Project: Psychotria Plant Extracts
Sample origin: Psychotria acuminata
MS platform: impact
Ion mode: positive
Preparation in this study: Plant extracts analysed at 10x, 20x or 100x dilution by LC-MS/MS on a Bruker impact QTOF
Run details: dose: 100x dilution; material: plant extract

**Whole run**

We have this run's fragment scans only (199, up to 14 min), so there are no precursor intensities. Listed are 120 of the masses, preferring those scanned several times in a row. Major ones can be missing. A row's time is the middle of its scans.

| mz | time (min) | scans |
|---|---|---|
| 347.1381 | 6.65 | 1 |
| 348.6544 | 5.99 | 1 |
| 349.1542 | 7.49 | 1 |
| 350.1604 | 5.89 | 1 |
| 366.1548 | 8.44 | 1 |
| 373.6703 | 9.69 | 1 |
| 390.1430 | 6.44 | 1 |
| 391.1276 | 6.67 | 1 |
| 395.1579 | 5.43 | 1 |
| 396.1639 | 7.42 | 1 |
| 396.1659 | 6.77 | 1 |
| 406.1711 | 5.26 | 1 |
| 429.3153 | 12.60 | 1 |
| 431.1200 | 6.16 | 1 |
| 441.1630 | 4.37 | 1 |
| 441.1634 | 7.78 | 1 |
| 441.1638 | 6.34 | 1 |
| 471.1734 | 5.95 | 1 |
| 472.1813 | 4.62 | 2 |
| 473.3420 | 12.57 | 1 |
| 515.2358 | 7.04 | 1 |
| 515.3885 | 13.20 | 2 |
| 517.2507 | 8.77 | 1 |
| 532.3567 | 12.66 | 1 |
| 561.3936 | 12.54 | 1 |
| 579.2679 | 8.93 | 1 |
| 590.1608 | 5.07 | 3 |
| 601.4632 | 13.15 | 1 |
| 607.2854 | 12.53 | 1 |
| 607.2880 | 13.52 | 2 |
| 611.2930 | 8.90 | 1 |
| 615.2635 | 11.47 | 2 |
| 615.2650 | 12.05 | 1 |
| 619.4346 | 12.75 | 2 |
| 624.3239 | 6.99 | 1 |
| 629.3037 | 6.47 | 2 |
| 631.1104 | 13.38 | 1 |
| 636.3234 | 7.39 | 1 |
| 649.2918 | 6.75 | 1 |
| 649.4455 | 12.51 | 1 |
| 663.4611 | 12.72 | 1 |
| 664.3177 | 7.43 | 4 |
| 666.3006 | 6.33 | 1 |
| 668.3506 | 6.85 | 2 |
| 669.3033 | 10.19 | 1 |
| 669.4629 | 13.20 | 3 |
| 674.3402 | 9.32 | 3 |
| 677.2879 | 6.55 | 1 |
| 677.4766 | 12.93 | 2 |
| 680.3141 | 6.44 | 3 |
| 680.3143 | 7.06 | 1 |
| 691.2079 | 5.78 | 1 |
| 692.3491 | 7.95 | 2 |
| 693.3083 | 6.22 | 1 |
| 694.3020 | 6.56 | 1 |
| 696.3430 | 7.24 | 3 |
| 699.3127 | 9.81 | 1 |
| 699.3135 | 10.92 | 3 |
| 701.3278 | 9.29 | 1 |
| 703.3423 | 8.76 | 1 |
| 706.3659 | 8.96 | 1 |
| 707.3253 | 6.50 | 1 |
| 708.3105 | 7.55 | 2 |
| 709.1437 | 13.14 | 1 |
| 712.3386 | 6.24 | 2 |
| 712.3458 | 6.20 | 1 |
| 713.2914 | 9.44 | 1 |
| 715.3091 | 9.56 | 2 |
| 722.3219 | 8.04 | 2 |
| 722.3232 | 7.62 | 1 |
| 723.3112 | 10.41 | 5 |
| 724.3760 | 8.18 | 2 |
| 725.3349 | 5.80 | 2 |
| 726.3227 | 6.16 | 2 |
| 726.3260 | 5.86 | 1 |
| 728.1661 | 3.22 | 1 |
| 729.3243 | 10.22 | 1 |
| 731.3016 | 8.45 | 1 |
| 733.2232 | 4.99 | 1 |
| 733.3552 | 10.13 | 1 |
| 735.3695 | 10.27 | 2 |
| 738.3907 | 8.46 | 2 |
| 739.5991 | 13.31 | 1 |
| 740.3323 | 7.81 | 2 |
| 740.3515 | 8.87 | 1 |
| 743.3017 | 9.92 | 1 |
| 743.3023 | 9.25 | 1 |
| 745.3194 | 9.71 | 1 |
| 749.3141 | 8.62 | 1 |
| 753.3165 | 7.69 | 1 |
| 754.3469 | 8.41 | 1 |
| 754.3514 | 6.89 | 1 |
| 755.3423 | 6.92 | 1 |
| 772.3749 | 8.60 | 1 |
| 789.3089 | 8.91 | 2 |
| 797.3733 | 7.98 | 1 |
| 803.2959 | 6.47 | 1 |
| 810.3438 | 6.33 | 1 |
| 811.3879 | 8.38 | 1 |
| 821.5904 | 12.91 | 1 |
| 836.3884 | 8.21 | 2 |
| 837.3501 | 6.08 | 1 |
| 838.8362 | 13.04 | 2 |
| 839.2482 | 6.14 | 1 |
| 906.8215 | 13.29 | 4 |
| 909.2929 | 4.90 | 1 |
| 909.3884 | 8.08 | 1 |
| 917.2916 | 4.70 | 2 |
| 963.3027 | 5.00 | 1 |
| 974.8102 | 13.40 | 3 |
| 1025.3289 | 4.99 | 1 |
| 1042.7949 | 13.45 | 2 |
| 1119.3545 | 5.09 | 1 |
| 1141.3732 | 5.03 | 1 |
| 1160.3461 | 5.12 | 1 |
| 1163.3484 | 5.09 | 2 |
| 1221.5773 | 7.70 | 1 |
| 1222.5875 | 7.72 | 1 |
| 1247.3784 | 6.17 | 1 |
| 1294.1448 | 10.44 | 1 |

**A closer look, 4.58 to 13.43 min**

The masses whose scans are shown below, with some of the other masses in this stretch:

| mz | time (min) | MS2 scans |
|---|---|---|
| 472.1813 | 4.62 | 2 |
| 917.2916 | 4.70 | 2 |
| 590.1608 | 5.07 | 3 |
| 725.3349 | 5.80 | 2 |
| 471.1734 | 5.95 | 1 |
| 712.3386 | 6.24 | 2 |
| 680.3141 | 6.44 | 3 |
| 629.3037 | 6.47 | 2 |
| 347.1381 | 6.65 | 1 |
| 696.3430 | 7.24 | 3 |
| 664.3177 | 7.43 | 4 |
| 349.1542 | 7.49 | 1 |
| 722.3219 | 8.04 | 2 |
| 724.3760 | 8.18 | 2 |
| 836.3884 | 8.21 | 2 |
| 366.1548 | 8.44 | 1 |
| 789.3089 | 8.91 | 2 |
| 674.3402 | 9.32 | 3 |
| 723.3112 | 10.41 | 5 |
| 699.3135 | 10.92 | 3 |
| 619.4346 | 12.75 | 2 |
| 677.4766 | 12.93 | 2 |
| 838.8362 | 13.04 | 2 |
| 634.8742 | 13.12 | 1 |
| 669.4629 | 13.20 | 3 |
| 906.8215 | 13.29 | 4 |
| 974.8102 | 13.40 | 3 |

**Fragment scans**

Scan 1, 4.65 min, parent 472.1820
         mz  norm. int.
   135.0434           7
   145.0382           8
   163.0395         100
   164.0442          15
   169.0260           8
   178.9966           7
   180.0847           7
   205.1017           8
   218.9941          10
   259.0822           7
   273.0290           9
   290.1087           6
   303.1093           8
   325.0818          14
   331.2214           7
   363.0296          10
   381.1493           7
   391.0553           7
Tentative composition C21H30NO11+. Estimated probability 0.81.
Annotated peaks:
- 135.0434 C8H7O2+
- 163.0395 C9H7O3+
- 205.1017 C16H13+
- 290.1087 C8H20NO10+

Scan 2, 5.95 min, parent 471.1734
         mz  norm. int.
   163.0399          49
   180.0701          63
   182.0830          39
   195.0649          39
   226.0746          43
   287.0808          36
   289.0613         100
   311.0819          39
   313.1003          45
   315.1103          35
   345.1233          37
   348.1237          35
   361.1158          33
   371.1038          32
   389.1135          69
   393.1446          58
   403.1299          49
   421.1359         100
Reads as metal adduct ion. Estimated probability 0.59.

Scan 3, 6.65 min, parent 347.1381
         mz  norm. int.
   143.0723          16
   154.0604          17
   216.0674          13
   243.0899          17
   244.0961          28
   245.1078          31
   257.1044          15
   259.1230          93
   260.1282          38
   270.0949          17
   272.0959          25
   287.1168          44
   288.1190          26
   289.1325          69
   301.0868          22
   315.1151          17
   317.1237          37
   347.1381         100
Tentative composition C21H19N2O3+. A better scan would help confirm this. Estimated probability 0.73.
Annotated peaks:
- 143.0723 C10H9N+•
- 216.0674 C15H8N2+•
- 243.0899 C14H13NO3+•
- 244.0961 C14H14NO3+
- 245.1078 C17H13N2+
- 257.1044 C15H15NO3+•
- 259.1230 C18H15N2+ (C3H4O3 lost)
- 287.1168 C19H15N2O+ (C2H4O2 lost)
- 289.1325 C19H17N2O+ (C2H2O2 lost)
- 301.0868 C20H13O3+ (CH6N2 lost)
- 347.1381 C21H19N2O3+ precursor

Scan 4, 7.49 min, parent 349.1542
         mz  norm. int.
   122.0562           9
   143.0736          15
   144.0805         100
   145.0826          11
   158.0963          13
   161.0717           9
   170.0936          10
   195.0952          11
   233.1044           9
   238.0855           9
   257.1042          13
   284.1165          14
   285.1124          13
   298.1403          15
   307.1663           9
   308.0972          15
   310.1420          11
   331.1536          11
Tentative composition C21H21N2O3+. Estimated probability 0.83.
Annotated peaks:
- 143.0736 C10H9N+•
- 144.0805 C10H10N+
- 158.0963 C11H12N+
- 161.0717 C9H9N2O+
- 238.0855 C15H12NO2+
- 257.1042 C15H15NO3+•
- 284.1165 C16H16N2O3+•

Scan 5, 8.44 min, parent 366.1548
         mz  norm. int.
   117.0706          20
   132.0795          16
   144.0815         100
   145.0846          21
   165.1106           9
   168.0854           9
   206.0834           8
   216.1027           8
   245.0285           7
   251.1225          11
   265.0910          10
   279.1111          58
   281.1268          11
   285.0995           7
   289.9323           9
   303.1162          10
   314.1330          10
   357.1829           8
Tentative composition C18H24NO7+. Estimated probability 0.71.
Annotated peaks:
- 117.0706 C9H9+
- 144.0815 C10H10N+
- 216.1027 C13H14NO2+
- 279.1111 C14H17NO5+•
- 281.1268 C14H19NO5+•

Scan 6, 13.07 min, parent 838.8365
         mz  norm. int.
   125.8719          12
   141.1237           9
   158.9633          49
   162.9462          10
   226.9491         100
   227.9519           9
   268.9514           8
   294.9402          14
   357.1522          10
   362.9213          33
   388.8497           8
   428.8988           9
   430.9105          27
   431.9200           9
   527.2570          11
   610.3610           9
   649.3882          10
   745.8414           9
Reads as salt cluster ion. A better scan would help confirm this. Estimated probability 0.83.

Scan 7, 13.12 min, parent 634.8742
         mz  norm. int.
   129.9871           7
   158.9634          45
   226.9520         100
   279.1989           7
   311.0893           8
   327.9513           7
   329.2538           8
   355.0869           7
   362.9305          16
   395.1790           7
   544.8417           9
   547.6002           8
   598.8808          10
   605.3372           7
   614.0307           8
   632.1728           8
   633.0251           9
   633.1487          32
Reads as salt cluster ion. A better scan would help confirm this. Estimated probability 0.75.

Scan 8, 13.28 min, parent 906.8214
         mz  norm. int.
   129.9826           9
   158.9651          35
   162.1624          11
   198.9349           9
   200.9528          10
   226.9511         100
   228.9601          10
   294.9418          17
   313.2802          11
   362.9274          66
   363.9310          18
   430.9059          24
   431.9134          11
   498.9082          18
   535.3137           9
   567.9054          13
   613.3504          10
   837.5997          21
Reads as salt cluster ion. A better scan would help confirm this. Estimated probability 0.75.

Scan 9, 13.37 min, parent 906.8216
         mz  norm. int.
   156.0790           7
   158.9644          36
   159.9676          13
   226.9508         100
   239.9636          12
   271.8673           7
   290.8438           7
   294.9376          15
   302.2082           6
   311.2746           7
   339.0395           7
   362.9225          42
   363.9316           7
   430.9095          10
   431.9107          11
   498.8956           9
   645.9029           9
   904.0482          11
Reads as salt cluster ion. A better scan would help confirm this. Estimated probability 0.84.

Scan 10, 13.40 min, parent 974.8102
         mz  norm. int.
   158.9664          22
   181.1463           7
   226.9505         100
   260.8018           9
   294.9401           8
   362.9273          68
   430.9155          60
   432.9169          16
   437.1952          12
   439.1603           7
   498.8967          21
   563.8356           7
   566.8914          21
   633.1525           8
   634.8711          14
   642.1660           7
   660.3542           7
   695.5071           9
Reads as salt cluster ion. Estimated probability 0.65.

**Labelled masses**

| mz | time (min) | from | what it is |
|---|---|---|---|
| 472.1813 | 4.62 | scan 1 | tentatively C21H30NO11+ |
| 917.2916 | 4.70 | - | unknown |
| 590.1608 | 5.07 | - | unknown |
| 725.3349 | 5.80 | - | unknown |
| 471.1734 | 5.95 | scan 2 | probably a metal adduct ion |
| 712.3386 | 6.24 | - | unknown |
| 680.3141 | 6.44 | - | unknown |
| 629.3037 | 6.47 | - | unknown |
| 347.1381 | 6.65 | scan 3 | tentatively C21H19N2O3+ |
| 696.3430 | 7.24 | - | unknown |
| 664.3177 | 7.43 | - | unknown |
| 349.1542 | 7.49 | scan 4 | tentatively C21H21N2O3+ |
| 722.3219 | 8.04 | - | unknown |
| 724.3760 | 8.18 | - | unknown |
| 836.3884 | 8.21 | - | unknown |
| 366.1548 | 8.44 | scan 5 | tentatively C18H24NO7+ |
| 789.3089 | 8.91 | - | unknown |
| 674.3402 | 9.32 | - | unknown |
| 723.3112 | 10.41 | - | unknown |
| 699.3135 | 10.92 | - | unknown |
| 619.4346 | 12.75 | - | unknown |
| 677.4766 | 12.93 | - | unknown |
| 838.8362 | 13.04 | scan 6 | probably a salt cluster ion |
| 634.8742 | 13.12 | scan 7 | probably a salt cluster ion |
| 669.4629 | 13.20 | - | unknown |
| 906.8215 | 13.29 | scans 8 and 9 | probably a salt cluster ion |
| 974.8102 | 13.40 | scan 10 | probably a salt cluster ion |